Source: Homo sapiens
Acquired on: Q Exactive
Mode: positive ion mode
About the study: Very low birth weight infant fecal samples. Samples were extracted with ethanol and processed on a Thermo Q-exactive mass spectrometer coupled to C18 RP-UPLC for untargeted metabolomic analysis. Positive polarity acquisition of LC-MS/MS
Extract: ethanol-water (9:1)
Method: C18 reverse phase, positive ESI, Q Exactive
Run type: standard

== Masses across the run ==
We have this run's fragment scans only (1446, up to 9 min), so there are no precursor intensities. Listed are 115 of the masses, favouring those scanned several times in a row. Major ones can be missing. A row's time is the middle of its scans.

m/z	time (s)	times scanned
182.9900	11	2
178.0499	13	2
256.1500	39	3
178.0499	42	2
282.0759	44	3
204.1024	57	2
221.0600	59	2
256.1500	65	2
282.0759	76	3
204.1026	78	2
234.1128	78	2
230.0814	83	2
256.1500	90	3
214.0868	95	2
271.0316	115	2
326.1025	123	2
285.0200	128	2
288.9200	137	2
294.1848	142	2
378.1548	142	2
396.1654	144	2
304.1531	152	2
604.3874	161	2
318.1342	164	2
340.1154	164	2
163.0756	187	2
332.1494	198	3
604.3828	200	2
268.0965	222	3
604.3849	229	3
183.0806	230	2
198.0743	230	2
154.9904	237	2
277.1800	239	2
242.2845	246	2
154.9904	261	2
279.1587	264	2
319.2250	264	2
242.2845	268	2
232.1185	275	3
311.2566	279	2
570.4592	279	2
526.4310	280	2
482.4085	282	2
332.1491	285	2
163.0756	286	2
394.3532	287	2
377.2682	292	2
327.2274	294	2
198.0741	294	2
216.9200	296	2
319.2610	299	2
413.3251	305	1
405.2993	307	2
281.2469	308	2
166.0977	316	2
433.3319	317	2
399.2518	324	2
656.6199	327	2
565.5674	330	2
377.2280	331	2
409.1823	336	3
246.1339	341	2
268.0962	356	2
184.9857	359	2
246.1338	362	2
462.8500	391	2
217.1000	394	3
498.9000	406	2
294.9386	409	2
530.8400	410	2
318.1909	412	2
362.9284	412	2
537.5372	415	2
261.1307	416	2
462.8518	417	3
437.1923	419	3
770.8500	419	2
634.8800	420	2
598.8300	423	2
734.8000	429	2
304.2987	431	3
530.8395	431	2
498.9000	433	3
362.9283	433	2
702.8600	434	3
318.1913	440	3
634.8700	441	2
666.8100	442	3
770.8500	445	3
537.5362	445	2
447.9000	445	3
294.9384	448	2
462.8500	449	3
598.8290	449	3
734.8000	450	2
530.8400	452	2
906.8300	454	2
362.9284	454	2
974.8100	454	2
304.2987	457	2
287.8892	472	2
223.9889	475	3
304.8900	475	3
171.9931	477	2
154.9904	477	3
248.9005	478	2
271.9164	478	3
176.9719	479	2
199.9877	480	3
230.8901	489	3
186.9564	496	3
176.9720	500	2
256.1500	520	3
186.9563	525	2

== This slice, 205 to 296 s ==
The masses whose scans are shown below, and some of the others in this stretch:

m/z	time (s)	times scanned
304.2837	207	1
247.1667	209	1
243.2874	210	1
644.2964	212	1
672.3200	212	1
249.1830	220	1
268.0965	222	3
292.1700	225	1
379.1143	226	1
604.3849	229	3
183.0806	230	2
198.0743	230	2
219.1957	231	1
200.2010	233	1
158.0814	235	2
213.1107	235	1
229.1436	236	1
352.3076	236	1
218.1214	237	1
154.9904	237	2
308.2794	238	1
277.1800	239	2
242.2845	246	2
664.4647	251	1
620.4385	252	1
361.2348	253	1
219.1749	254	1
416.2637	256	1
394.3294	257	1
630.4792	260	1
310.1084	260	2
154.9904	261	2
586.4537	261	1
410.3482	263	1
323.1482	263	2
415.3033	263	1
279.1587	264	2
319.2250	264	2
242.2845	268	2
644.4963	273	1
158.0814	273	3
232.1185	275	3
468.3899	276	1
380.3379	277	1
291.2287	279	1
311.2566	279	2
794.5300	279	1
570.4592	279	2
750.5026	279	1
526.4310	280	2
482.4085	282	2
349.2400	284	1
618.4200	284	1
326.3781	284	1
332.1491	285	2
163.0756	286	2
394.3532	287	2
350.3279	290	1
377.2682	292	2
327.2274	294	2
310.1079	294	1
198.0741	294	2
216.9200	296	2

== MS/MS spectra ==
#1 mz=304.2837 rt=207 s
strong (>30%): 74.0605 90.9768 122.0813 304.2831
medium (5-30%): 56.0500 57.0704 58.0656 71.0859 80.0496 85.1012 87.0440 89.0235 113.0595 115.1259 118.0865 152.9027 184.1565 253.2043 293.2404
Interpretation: C17H38NO3+; most likely C17H37NO3 as [M+H]+. No structure assigned. A better scan would help confirm this. (p = 0.75).
Chance of each structure for C17H37NO3 [M+H]+:
N,N-bis(2-hydroxyethyl)tridecan-1-amine oxide, CCCCCCCCCCCCC[N+]([O-])(CCO)CCO: 40%
not listed: 60%
Peaks:
56.0500 = C3H6N+
57.0704 = C4H9+
58.0656 = C3H8N+
71.0859 = C5H11+
74.0605 = C3H8NO+
80.0496 = C5H6N+
85.1012 = C6H13+
87.0440 = C4H7O2+
89.0235 = C3H5O3+
113.0595 = C6H9O2+
118.0865 = C5H12NO2+
122.0813 = C4H12NO3+
304.2831 = C17H38NO3+ precursor

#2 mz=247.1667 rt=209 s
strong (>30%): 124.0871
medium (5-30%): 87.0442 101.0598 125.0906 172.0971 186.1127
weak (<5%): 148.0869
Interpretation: Tentative composition C12H19N6+. This spectrum alone may not be enough to confirm it. (p = 0.72).
Peaks:
124.0871 = C6H10N3+

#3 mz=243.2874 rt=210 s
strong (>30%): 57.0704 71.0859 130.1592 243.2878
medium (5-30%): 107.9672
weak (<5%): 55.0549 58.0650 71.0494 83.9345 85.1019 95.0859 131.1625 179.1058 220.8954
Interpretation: Tentative composition C16H36N+. What was isolated is the M+1 isotope of that ion. (p = 0.85)

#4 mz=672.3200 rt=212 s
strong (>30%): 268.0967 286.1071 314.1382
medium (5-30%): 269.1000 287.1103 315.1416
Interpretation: Tentative composition C30H51NNaO14+. Another ion of the same compound would help confirm this. (p = 0.67).
Peaks:
268.0967 = C16H14NO3+

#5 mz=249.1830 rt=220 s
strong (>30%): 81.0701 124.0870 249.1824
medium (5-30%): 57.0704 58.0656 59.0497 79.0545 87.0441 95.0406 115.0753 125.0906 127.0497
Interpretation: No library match. No confident formula. Small ions: 87.0441 C4H7O2+, 81.0701 C6H9+, 59.0497 C3H7O+, 58.0656 C3H8N+, 57.0704 C4H9+.

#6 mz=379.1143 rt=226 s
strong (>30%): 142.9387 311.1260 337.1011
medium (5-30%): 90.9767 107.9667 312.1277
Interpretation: C20H20NaO6+; most likely C20H20O6 as [M+Na]+. No structure assigned. A better scan would help confirm this. (p = 0.87)

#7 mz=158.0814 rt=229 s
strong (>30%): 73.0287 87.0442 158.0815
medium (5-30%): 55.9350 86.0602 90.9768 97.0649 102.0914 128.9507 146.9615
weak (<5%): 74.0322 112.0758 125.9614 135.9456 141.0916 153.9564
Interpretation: Tentative composition C7H12NO3+. (p = 0.81).
Peaks:
73.0287 = C3H5O2+ (C4H7NO lost)
86.0602 = C4H8NO+ (C3H4O2 lost)
87.0442 = C4H7O2+ (C3H5NO lost)
97.0649 = C6H9O+ (CH3NO2 lost)
102.0914 = C5H12NO+ (C2O2 lost)
112.0758 = C6H10NO+ (CH2O2 lost)
158.0815 = C7H12NO3+ precursor

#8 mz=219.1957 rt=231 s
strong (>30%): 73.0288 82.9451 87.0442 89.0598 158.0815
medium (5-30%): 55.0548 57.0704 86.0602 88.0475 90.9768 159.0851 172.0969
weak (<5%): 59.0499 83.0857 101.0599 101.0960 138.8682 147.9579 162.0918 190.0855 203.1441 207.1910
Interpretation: Composition C12H27O3+; not identified further. A better scan would help confirm this.

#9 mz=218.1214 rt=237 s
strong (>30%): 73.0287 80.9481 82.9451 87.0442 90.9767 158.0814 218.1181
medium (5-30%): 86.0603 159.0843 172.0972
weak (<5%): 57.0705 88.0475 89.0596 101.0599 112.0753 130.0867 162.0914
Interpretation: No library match. No confident formula. Small ions: 87.0442 C4H7O2+, 86.0603 C4H8NO+, 73.0287 C3H5O2+.

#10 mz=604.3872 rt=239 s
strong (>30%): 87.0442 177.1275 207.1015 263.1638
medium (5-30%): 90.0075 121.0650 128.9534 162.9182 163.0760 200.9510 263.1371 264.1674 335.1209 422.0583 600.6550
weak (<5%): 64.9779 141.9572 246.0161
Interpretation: [M+NH4]+ of C34H50O8, probably Cc1cc(CCC(=O)OCCOCCOCCOC(=O)CCc2cc(C)c(O)c(C(C)(C)C)c2)cc(C(C)(C)C)c1O. (p = 0.83). Class: Benzene and substituted derivatives.
Chance of each structure for C34H50O8 [M+NH4]+:
Cc1cc(CCC(=O)OCCOCCOCCOC(=O)CCc2cc(C)c(O)c(C(C)(C)C)c2)cc(C(C)(C)C)c1O: 83%
not listed: 17%
Peaks:
87.0442 = C4H7O2+
121.0650 = C8H9O+
163.0760 = C10H11O2+
177.1275 = C12H17O+ from *Cc1cc(C)c(O)c(C(C)(C)C)c1
207.1015 = C12H15O3+
263.1638 = C16H23O3+ from *CCOC(=O)CCc1cc(C)c(O)c(C(C)(C)C)c1

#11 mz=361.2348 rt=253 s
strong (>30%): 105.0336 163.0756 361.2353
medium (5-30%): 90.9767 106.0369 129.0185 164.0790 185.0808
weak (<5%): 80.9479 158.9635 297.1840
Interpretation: Tentative composition C20H34NaO4+. (p = 0.73).
Peaks:
105.0336 = C7H5O+
129.0185 = C5H5O4+
163.0756 = C10H11O2+
185.0808 = C9H13O4+
361.2353 = C20H34NaO4+ precursor

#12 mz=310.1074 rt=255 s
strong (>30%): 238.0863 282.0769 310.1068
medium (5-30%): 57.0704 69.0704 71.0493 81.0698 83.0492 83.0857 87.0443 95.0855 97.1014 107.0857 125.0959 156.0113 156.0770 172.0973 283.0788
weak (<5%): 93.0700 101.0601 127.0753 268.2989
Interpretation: Tentative composition C18H16NO4+. (p = 0.56).
Chance of each structure for C18H15NO4 [M+H]+:
ethyl 4-(1,3-dioxo-4H-isoquinolin-2-yl)benzoate, CCOC(=O)c1ccc(N2C(=O)Cc3ccccc3C2=O)cc1: 25%
not listed: 75%
Peaks:
57.0704 = C4H9+
69.0704 = C5H9+
71.0493 = C4H7O+
81.0698 = C6H9+
83.0492 = C5H7O+
87.0443 = C4H7O2+
93.0700 = C7H9+
101.0601 = C5H9O2+
107.0857 = C8H11+
238.0863 = C15H12NO2+ (C3H4O2 lost)
282.0769 = C16H12NO4+ (C2H4 lost)
310.1068 = C18H16NO4+ precursor

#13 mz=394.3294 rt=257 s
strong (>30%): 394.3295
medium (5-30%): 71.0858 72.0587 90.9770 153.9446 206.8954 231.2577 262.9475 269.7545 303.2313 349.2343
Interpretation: Composition C22H45NNaO3+; not identified further. Another ion of the same compound would help confirm this.

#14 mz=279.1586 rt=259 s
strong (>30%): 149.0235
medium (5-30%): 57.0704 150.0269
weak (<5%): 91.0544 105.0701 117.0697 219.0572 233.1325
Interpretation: [M+H]+ of C16H22O4; a weak lead is Dibutyl phthalate, CCCCOC(=O)c1ccccc1C(=O)OCCCC or something close to it. (p = 0.55). Class: Benzene and substituted derivatives.
Peaks:
57.0704 = C4H9+
149.0235 = C8H5O3+

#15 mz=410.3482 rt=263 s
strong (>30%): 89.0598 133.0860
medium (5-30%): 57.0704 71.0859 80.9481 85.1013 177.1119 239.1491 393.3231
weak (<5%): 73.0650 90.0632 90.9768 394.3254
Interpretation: [M+NH4]+ of C21H44O6; a weak lead is 2-[2-[2-[2-(2-undecoxyethoxy)ethoxy]ethoxy]ethoxy]ethanol, CCCCCCCCCCCOCCOCCOCCOCCOCCO or something close to it. (p = 0.64). Class: Organooxygen compounds.
Peaks:
57.0704 = C4H9+
71.0859 = C5H11+
85.1013 = C6H13+
239.1491 = C10H23O6+
393.3231 = C21H45O6+ (NH3 lost)

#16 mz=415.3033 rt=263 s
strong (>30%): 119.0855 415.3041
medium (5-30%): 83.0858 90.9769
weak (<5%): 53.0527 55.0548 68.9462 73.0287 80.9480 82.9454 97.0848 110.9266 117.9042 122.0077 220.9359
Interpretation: Comes out with scan 15, and the two masses fit one molecule, C21H44O6, as [M+NH4]+ there and [M+Na]+ here. [M+Na]+ of C21H44O6; a weak lead is 2-[2-[2-[2-(2-undecoxyethoxy)ethoxy]ethoxy]ethoxy]ethanol, CCCCCCCCCCCOCCOCCOCCOCCOCCO or something close to it. Another ion of the same compound would help confirm this. (p = 0.60).
Peaks:
55.0548 = C4H7+
73.0287 = C3H5O2+
83.0858 = C6H11+
119.0855 = C9H11+
415.3041 = C21H44NaO6+ precursor

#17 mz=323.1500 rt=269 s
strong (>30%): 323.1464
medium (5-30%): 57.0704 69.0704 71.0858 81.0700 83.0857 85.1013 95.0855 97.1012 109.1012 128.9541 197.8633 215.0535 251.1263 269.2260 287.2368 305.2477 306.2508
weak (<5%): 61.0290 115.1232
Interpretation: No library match. No confident formula. Small ions: 115.1232 C6H15N2+, 109.1012 C8H13+, 97.1012 C7H13+, 95.0855 C7H11+, 85.1013 C6H13+, 83.0857 C6H11+, 81.0700 C6H9+, 71.0858 C5H11+, 69.0704 C5H9+, 61.0290 C2H5O2+, 57.0704 C4H9+.

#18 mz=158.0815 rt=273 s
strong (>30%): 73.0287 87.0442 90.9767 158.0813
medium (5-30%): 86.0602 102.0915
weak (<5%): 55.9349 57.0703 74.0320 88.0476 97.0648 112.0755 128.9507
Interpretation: Tentative composition C7H12NO3+. (p = 0.81).
Peaks:
73.0287 = C3H5O2+ (C4H7NO lost)
86.0602 = C4H8NO+ (C3H4O2 lost)
87.0442 = C4H7O2+ (C3H5NO lost)
102.0915 = C5H12NO+ (C2O2 lost)
112.0755 = C6H10NO+ (CH2O2 lost)
158.0813 = C7H12NO3+ precursor

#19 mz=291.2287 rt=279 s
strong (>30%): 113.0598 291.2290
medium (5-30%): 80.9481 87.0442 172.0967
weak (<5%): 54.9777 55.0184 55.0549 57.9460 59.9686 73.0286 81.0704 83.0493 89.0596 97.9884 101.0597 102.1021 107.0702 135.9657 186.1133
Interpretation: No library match. Formula candidates: C14H31N2O4+, score 0.10. Small ions: 107.0702 C4H11O3+, 102.1021 C4H12N3+, 89.0596 C4H9O2+, 87.0442 C4H7O2+, 81.0704 C6H9+, 73.0286 C3H5O2+, 55.0549 C4H7+, 55.0184 C3H3O+.

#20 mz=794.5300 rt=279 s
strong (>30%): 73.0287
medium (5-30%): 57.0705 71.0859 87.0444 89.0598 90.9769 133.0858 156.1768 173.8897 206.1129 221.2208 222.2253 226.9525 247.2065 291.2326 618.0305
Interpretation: C40H76NO14+; most likely C40H72O14 as [M+NH4]+. No structure assigned. (p = 0.79).
Chance of each structure for C40H72O14 [M+NH4]+:
CCCCCCCCCc1ccc(OCCOCCOCCOCCOCCOCCOCCOCCOCCOCCOCCOCC(=O)OC)cc1: 12%
CCCCCCCCCc1ccc(OCCOCCOCCOCCOCCOCCOCCOCCOCCOCCOCCOCCC(=O)O)cc1: 10%
CCCCCCCCCc1ccc(OCCOCCOCCOCCOCCOCCOCCOCCOCCOCCOCCOCCOC=O)cc1 (in silico): 6%
not listed: 72%
Peaks:
57.0705 = C4H9+
71.0859 = C5H11+
73.0287 = C3H5O2+
87.0444 = C4H7O2+
89.0598 = C4H9O2+
133.0858 = C6H13O3+
247.2065 = C17H27O+
291.2326 = C19H31O2+

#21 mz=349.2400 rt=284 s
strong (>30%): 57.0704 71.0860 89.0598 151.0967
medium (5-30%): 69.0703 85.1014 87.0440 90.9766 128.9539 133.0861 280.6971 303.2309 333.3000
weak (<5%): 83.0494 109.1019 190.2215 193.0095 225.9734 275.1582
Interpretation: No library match. Formula candidates: C18H37O4S+, score 0.89. Top candidate: [M+H]+ of C18H36O4S. Assuming C18H37O4S+: fragments: 151.0967 C6H15O4+, 109.1019 C8H13+, 87.0440 C4H7O2+, 85.1014 C6H13+, 83.0494 C5H7O+, 71.0860 C5H11+, 69.0703 C5H9+, 57.0704 C4H9+.

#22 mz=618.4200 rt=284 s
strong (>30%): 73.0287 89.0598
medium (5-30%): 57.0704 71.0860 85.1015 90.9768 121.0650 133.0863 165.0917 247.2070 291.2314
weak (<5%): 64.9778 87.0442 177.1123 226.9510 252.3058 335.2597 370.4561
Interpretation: Tentative composition C32H60NO10+. (p = 0.63).
Chance of each structure for C32H56O10 [M+NH4]+:
CCCCCCCCCc1ccc(OCCOCCOCCOCCOCCOCCOCCOCCOC=O)cc1 (in silico): 10%
CCCCCCCCCc1ccc(OCCOCCOCCOCCOCCOCCOCCOCCC(=O)O)cc1: 4%
not listed: 86%
Peaks:
57.0704 = C4H9+
71.0860 = C5H11+
73.0287 = C3H5O2+
85.1015 = C6H13+
87.0442 = C4H7O2+
89.0598 = C4H9O2+
121.0650 = C8H9O+
133.0863 = C6H13O3+
165.0917 = C10H13O2+
247.2070 = C17H27O+
291.2314 = C19H31O2+

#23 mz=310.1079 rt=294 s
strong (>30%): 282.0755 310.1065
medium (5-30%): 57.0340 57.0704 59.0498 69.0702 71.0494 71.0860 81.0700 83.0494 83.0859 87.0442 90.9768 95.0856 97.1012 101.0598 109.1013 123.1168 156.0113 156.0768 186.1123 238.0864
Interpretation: Tentative composition C18H16NO4+. A better scan would help confirm this. (p = 0.75).
Peaks:
57.0340 = C3H5O+
57.0704 = C4H9+
59.0498 = C3H7O+
69.0702 = C5H9+
71.0494 = C4H7O+
81.0700 = C6H9+
83.0494 = C5H7O+
87.0442 = C4H7O2+
101.0598 = C5H9O2+
238.0864 = C15H12NO2+ (C3H4O2 lost)
282.0755 = C16H12NO4+ (C2H4 lost)
310.1065 = C18H16NO4+ precursor

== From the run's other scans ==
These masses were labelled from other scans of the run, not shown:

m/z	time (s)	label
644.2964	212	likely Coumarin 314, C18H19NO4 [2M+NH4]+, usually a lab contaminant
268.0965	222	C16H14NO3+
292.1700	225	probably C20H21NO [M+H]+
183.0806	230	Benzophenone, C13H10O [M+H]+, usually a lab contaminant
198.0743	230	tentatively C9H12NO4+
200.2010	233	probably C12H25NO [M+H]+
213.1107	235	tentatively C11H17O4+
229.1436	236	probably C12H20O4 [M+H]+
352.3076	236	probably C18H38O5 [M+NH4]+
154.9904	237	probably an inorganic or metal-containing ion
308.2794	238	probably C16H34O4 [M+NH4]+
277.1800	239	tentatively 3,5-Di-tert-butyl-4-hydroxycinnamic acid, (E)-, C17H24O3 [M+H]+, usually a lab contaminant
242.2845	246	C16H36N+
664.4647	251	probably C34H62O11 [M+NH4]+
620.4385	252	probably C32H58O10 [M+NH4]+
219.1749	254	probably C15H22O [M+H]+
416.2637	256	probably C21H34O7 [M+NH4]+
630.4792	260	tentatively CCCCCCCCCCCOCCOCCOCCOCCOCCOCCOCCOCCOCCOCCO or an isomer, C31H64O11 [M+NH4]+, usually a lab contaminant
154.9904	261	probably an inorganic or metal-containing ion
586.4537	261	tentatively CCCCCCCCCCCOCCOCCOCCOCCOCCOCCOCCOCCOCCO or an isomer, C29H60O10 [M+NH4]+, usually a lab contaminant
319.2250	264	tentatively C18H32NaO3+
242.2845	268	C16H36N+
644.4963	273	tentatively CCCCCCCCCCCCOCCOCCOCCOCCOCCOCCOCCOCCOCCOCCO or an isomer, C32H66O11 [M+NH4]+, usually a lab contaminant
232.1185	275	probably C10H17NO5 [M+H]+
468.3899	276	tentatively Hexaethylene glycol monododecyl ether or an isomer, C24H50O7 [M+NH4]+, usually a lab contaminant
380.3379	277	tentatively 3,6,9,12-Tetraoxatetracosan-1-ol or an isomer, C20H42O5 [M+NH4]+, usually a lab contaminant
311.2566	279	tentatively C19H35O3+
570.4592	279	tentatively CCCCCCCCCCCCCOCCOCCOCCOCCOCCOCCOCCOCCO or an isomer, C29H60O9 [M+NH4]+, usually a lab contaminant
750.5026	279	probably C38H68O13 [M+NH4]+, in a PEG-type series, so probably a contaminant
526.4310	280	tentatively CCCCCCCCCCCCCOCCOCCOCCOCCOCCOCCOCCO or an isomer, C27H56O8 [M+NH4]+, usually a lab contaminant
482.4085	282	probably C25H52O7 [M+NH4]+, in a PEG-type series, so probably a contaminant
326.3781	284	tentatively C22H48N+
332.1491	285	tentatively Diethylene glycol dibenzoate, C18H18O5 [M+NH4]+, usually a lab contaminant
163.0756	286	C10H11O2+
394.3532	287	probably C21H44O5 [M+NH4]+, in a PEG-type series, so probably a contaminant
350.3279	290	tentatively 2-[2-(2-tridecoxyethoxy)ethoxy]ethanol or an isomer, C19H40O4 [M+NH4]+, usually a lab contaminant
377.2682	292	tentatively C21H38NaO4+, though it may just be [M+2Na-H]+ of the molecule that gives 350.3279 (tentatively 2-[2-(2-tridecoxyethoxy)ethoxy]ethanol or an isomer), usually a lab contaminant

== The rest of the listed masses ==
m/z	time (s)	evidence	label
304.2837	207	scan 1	probably C17H37NO3 [M+H]+
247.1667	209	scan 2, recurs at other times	tentatively C12H19N6+ (perhaps background, or a peak's tail)
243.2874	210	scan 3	perhaps an isotope peak of C16H36N+
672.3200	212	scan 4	tentatively C30H51NNaO14+
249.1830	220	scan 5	unknown
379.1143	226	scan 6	probably C20H20O6 [M+Na]+
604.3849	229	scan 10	likely Cc1cc(CCC(=O)OCCOCCOCCOC(=O)CCc2cc(C)c(O)c(C(C)(C)C)c2)cc(C(C)(C)C)c1O, C34H50O8 [M+NH4]+, usually a lab contaminant
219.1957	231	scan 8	probably C12H27O3+
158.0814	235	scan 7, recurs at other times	tentatively C7H12NO3+ (perhaps background, or a peak's tail)
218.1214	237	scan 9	unknown
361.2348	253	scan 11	tentatively C20H34NaO4+
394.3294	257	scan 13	probably C22H45NNaO3+
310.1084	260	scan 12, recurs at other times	tentatively C18H16NO4+ (perhaps background, or a peak's tail)
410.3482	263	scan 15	tentatively 2-[2-[2-[2-(2-undecoxyethoxy)ethoxy]ethoxy]ethoxy]ethanol or an isomer, C21H44O6 [M+NH4]+, usually a lab contaminant
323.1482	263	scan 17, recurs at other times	unknown (perhaps background, or a peak's tail)
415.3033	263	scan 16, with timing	probably [M+Na]+ of the molecule that gives 410.3482 (C21H44O6), usually a lab contaminant
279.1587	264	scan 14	tentatively Dibutyl phthalate or an isomer, C16H22O4 [M+H]+, usually a lab contaminant
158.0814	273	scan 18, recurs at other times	tentatively C7H12NO3+ (perhaps background, or a peak's tail)
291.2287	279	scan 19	unknown
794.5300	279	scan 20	probably C40H72O14 [M+NH4]+, in a PEG-type series, so probably a contaminant
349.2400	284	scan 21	unknown
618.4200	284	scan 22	tentatively C32H60NO10+, in a PEG-type series, so probably a contaminant
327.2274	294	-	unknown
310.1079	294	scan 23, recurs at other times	tentatively C18H16NO4+ (perhaps background, or a peak's tail)
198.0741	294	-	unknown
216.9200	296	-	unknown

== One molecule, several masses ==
- At 263 s, 2 masses probably come from one molecule, tentatively 2-[2-[2-[2-(2-undecoxyethoxy)ethoxy]ethoxy]ethoxy]ethanol or an isomer (C21H44O6), usually a lab contaminant: 410.3482 [M+NH4]+ and 415.3033 [M+Na]+.